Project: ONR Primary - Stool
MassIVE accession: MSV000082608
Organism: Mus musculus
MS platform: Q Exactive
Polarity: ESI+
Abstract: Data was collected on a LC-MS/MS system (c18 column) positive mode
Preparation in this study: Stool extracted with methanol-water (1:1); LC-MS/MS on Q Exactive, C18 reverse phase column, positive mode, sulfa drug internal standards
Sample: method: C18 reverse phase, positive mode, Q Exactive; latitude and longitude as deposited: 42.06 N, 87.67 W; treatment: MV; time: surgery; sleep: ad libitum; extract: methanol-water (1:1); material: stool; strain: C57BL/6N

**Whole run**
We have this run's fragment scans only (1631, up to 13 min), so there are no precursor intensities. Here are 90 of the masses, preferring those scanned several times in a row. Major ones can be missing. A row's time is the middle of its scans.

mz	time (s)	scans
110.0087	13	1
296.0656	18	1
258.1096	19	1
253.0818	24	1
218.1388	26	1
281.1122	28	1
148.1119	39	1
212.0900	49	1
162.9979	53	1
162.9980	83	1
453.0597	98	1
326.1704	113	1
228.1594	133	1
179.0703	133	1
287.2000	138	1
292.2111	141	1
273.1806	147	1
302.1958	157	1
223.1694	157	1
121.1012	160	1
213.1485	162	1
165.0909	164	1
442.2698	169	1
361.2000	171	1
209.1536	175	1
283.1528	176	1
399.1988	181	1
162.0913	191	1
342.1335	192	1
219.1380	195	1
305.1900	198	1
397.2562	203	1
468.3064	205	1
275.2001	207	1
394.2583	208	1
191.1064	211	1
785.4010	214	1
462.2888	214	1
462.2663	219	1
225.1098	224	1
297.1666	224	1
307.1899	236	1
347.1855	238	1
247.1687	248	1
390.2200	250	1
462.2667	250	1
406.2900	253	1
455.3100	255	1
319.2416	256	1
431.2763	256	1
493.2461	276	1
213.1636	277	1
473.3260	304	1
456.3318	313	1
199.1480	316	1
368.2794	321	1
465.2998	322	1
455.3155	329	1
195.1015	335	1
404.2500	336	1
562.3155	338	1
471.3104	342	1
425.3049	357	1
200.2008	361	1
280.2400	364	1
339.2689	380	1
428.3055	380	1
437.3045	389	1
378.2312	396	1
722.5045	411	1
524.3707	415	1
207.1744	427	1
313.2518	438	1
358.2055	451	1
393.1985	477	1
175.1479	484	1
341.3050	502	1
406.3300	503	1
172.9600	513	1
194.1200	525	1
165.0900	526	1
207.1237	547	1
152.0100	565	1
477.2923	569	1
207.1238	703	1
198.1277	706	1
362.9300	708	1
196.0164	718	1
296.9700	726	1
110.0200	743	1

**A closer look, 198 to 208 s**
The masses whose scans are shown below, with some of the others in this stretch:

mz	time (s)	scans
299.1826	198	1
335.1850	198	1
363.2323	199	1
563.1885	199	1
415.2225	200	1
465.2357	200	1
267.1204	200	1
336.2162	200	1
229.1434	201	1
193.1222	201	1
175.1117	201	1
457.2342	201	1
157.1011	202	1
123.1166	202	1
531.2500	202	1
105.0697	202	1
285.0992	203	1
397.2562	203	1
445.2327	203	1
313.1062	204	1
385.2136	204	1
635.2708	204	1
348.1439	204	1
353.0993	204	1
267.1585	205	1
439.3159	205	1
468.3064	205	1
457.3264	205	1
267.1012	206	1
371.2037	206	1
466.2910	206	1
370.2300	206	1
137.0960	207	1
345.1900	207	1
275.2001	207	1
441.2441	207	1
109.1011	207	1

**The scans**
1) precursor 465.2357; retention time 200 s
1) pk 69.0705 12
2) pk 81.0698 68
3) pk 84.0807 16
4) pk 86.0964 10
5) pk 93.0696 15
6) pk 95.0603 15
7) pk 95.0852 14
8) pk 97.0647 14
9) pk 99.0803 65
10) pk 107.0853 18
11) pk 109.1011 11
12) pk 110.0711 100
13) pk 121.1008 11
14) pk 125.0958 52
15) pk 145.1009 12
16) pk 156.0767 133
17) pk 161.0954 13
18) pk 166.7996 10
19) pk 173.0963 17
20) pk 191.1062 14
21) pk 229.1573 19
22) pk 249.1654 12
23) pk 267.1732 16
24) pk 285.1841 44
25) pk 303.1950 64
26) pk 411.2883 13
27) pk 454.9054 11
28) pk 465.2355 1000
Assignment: C25H34N2NaO5+; most likely C25H34N2O5 as [M+Na]+. No structure assigned. This ion alone may not settle the call.
Peak assignments:
69.0705: C5H9+
81.0698: C6H9+
84.0807: C5H10N+
86.0964: C5H12N+
93.0696: C7H9+
95.0603: C5H7N2+
95.0852: C7H11+
97.0647: C6H9O+
99.0803: C6H11O+
107.0853: C8H11+
109.1011: C8H13+
121.1008: C9H13+
125.0958: C8H13O+
145.1009: C11H13+
161.0954: C11H13O+
173.0963: C12H13O+
191.1062: C12H15O2+
267.1732: C19H23O+
285.1841: C19H25O2+
303.1950: C19H27O3+
465.2355: C25H34N2NaO5+ precursor

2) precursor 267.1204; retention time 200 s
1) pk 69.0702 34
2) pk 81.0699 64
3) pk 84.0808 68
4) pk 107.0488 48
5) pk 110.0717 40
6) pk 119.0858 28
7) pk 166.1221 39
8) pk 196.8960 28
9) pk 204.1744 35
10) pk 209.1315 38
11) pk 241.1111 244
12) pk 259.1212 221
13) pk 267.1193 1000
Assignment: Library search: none. No confident formula. By mass alone: 84.0808 C5H10N+, 81.0699 C6H9+, 69.0702 C5H9+.

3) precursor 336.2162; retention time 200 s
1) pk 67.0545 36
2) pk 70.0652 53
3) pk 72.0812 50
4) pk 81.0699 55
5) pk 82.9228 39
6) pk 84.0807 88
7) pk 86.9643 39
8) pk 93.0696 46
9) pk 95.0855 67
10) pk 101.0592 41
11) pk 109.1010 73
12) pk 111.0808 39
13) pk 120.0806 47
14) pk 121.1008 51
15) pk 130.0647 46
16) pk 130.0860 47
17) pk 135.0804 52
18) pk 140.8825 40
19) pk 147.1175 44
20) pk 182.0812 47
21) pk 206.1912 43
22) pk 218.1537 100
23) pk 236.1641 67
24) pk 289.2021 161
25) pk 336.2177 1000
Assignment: Ion formula probably C19H30NO4+.
Peak assignments:
67.0545: C5H7+
70.0652: C4H8N+
72.0812: C4H10N+
81.0699: C6H9+
84.0807: C5H10N+
93.0696: C7H9+
95.0855: C7H11+
101.0592: C5H9O2+
109.1010: C8H13+
111.0808: C7H11O+
120.0806: C8H10N+
121.1008: C9H13+
130.0647: C9H8N+
130.0860: C6H12NO2+
135.0804: C9H11O+
147.1175: C11H15+
182.0812: C9H12NO3+
206.1912: C14H24N+
218.1537: C14H20NO+
236.1641: C14H22NO2+
336.2177: C19H30NO4+ precursor

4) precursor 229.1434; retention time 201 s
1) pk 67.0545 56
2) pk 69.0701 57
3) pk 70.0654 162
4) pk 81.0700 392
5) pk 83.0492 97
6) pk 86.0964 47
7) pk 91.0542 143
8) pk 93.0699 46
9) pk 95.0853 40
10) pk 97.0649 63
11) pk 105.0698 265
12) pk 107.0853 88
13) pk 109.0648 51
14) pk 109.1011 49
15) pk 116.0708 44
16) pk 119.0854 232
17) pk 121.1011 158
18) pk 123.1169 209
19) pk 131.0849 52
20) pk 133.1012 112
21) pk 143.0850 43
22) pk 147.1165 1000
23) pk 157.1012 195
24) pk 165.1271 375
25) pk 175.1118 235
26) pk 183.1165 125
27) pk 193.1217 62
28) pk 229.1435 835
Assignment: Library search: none. No confident formula. Mass differences fit 3 H2O to 175.1118, CH2O2 + H2O to 165.1271. By mass alone: 165.1271 C11H17O+, 123.1169 C9H15+, 121.1011 C9H13+, 109.0648 C7H9O+, 107.0853 C8H11+, 97.0649 C6H9O+, 83.0492 C5H7O+, 81.0700 C6H9+, 70.0654 C4H8N+, 69.0701 C5H9+, 67.0545 C5H7+.

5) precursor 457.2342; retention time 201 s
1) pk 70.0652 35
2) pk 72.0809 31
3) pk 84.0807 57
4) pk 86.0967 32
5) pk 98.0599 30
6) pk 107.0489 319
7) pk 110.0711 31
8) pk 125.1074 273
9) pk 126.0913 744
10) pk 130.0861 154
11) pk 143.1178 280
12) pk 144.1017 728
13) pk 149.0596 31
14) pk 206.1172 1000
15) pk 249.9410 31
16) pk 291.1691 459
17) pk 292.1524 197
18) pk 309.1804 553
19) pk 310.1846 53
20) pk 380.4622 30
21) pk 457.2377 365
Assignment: Ion formula probably C25H33N2O6+.
Structure candidates for C25H32N2O6 [M+H]+, most likely first:
O=C(O)CCCN(CCCNC(=O)CCc1ccc(O)cc1)C(=O)CCc1ccc(O)cc1 (in silico), p=12%
other, p=88%
Peak assignments:
84.0807: C5H10N+
107.0489: C7H7O+
125.1074: C7H13N2+
126.0913: C7H12NO+
130.0861: C6H12NO2+
143.1178: C7H15N2O+
144.1017: C7H14NO2+
206.1172: C12H16NO2+
291.1691: C16H23N2O3+
309.1804: C16H25N2O4+
457.2377: C25H33N2O6+ precursor

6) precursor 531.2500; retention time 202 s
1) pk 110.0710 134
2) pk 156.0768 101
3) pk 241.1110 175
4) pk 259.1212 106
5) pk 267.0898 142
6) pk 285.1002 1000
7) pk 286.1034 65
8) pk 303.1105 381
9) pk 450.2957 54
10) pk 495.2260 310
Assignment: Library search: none. No confident formula. By mass alone: 156.0768 C6H10N3O2+, 110.0710 C5H8N3+.

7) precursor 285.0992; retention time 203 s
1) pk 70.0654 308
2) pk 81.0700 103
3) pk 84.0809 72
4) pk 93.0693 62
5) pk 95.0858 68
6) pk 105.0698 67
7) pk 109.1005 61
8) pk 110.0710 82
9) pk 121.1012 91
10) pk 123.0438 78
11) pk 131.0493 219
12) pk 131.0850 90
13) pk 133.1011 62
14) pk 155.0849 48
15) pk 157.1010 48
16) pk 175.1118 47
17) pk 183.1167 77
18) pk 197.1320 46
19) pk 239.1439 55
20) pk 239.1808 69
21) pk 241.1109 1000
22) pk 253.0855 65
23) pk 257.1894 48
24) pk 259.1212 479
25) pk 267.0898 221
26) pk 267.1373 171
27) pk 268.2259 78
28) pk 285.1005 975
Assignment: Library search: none. No confident formula. Mass differences fit H2O to 267.0898. By mass alone: 133.1011 C10H13+, 131.0850 C10H11+, 123.0438 C7H7O2+, 121.1012 C9H13+, 110.0710 C5H8N3+, 109.1005 C8H13+, 105.0698 C8H9+, 95.0858 C7H11+, 93.0693 C7H9+, 84.0809 C5H10N+, 81.0700 C6H9+, 70.0654 C4H8N+.

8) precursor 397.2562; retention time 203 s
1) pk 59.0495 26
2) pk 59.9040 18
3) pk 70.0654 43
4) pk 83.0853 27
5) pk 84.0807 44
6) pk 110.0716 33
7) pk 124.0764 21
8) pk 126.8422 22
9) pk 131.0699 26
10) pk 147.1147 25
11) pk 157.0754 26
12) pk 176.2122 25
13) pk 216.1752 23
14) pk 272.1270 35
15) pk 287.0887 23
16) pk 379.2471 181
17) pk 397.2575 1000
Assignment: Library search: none. No confident formula. By mass alone: 157.0754 C10H9N2+, 84.0807 C5H10N+, 83.0853 C6H11+, 70.0654 C4H8N+, 59.0495 C3H7O+.

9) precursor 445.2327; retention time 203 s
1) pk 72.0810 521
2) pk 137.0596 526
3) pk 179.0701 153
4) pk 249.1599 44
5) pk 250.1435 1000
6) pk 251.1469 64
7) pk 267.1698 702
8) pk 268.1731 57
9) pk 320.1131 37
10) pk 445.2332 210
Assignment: [M+H]+ of C24H32N2O6; best candidate, uncertain: JBIR-94, COc1cc(CCC(=O)NCCCCNC(=O)CCc2ccc(O)c(OC)c2)ccc1O. Likely class: Phenols.
Structure candidates for C24H32N2O6 [M+H]+, most likely first:
JBIR-94, COc1cc(CCC(=O)NCCCCNC(=O)CCc2ccc(O)c(OC)c2)ccc1O, p=70%
other, p=30%
Peak assignments:
72.0810: C4H10N+
137.0596: C8H9O2+
179.0701: C10H11O3+
249.1599: C14H21N2O2+
250.1435: C14H20NO3+
267.1698: C14H23N2O3+
445.2332: C24H33N2O6+ precursor

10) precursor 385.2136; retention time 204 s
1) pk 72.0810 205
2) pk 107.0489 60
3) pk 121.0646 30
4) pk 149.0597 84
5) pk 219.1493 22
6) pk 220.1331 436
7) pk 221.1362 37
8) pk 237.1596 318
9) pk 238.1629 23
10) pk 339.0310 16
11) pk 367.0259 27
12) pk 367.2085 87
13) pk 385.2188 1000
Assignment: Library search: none. Ranked ion formulas (unconfirmed): C19H33N2O4S+ 0.10. By mass alone: 121.0646 C8H9O+, 107.0489 C7H7O+, 72.0810 C4H10N+.

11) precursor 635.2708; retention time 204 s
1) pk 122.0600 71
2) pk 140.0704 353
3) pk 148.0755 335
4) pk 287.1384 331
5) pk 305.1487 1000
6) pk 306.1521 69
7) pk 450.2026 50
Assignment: C33H39N4O9+; most likely C33H38N4O9 as [M+H]+. No structure assigned. This scan alone may not settle the call.
Peak assignments:
122.0600: C7H8NO+
140.0704: C7H10NO2+
148.0755: C9H10NO+
287.1384: C16H19N2O3+
305.1487: C16H21N2O4+
450.2026: C25H28N3O5+

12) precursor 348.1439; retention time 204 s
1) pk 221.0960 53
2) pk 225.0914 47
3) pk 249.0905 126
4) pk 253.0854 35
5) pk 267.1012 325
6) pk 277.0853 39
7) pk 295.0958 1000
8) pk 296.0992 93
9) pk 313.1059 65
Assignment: Ion formula C18H22NO6+; adduct and structure open.
Peak assignments:
221.0960: C16H13O+
225.0914: C15H13O2+
249.0905: C17H13O2+
267.1012: C17H15O3+
295.0958: C18H15O4+ (2 H2O + NH3 lost)
313.1059: C18H17O5+ (H2O + NH3 lost)

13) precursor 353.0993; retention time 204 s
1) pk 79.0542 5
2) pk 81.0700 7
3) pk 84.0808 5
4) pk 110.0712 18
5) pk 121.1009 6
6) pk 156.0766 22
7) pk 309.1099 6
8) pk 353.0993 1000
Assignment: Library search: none. Ranked ion formulas (unconfirmed): C16H13N6O4+ 0.51. The first would be C16H12N6O4 as [M+H]+. If C16H13N6O4+: peaks explained: 309.1099 C15H13N6O2+, 79.0542 C6H7+. Mass differences fit CO2 to 309.1099.

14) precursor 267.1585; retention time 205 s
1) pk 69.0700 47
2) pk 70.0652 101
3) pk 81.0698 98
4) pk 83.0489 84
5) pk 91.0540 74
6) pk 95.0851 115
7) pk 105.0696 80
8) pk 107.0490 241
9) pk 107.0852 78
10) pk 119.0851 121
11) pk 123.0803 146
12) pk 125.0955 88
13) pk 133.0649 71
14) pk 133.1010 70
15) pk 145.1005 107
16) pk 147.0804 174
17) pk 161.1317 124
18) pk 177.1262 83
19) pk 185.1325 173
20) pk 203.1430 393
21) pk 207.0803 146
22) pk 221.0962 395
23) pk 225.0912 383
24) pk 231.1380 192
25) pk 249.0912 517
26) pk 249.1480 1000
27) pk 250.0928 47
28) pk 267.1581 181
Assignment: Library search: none. No confident formula. Mass differences fit H2O to 249.1480, 2 H2O to 231.1380, CH2O2 + H2O to 203.1430. By mass alone: 161.1317 C12H17+, 145.1005 C11H13+, 133.1010 C10H13+, 123.0803 C8H11O+, 119.0851 C9H11+, 107.0852 C8H11+, 107.0490 C7H7O+, 105.0696 C8H9+, 95.0851 C7H11+, 91.0540 C7H7+, 83.0489 C5H7O+, 81.0698 C6H9+, 70.0652 C4H8N+.

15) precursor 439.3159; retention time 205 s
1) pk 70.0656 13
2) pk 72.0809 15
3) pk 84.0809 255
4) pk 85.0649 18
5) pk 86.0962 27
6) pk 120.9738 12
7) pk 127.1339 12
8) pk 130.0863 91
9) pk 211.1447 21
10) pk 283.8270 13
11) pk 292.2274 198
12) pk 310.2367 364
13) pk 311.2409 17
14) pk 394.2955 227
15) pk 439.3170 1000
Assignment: Ion formula probably C24H43N2O5+. This scan alone may not settle the call.
Peak assignments:
72.0809: C4H10N+
84.0809: C5H10N+
85.0649: C5H9O+
86.0962: C5H12N+
130.0863: C6H12NO2+
211.1447: C11H19N2O2+
292.2274: C18H30NO2+
310.2367: C18H32NO3+
394.2955: C23H40NO4+ (CH3NO lost)
439.3170: C24H43N2O5+ precursor

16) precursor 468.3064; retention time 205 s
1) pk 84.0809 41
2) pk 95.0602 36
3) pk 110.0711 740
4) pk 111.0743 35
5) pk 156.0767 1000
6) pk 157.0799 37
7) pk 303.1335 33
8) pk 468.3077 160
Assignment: C24H42N3O6+; most likely C24H41N3O6 as [M+H]+. No structure assigned.
Peak assignments:
84.0809: C5H10N+
110.0711: C5H8N3+
156.0767: C6H10N3O2+
468.3077: C24H42N3O6+ precursor

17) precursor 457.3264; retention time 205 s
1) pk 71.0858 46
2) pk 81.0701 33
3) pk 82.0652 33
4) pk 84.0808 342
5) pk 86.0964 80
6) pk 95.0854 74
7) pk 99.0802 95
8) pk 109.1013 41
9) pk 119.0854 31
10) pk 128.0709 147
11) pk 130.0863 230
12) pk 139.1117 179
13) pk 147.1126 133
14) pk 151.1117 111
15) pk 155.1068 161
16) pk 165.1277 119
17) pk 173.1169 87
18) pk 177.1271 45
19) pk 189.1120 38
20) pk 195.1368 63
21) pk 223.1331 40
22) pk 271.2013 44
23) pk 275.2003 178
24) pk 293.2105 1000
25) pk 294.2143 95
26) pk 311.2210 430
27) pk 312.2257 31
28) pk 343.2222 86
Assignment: Ion formula probably C24H45N2O6+. This ion alone may not settle the call.
Peak assignments:
71.0858: C5H11+
84.0808: C5H10N+
86.0964: C5H12N+
95.0854: C7H11+
99.0802: C6H11O+
109.1013: C8H13+
128.0709: C6H10NO2+
130.0863: C6H12NO2+
139.1117: C9H15O+
147.1126: C6H15N2O2+
151.1117: C10H15O+
155.1068: C9H15O2+
165.1277: C11H17O+
173.1169: C9H17O3+
177.1271: C12H17O+
271.2013: C14H27N2O3+
293.2105: C18H29O3+
311.2210: C18H31O4+
343.2222: C17H31N2O5+

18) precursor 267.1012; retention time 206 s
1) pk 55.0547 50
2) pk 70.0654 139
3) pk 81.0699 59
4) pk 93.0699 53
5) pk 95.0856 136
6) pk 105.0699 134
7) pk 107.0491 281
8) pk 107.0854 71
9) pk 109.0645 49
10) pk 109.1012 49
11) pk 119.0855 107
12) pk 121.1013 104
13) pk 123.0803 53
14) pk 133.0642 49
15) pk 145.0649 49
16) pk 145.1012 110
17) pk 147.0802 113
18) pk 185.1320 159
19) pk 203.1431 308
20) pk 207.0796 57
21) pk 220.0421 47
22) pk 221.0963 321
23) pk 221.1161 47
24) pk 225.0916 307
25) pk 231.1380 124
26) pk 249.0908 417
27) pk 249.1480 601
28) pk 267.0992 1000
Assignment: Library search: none. No confident formula. Mass differences fit H2O to 249.0908, C2H2O to 225.0916, CH2O2 to 221.0963. By mass alone: 145.1012 C11H13+, 121.1013 C9H13+, 119.0855 C9H11+, 109.1012 C8H13+, 109.0645 C7H9O+, 107.0491 C7H7O+, 105.0699 C8H9+, 95.0856 C7H11+, 93.0699 C7H9+, 81.0699 C6H9+, 70.0654 C4H8N+, 55.0547 C4H7+.

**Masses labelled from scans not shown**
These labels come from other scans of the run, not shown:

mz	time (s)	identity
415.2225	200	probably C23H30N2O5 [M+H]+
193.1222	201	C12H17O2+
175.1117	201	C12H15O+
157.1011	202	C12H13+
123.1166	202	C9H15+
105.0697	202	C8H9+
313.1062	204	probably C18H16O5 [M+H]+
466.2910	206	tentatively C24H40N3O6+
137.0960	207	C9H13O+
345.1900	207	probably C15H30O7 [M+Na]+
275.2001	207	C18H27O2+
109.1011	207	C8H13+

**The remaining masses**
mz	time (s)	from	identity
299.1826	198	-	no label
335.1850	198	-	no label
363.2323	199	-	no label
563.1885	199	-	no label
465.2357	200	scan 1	probably C25H34N2O5 [M+Na]+
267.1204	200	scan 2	no label
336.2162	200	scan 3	tentatively C19H30NO4+
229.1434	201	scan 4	no label
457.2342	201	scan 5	tentatively C25H33N2O6+
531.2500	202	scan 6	no label
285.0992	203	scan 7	no label
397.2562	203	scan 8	no label
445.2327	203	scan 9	tentatively JBIR-94, C24H32N2O6 [M+H]+
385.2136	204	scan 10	no label
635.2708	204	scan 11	probably C33H38N4O9 [M+H]+
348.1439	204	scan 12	C18H22NO6+
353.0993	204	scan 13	no label
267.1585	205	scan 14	no label
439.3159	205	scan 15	tentatively C24H43N2O5+
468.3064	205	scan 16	probably C24H41N3O6 [M+H]+
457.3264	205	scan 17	tentatively C24H45N2O6+
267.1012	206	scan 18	no label
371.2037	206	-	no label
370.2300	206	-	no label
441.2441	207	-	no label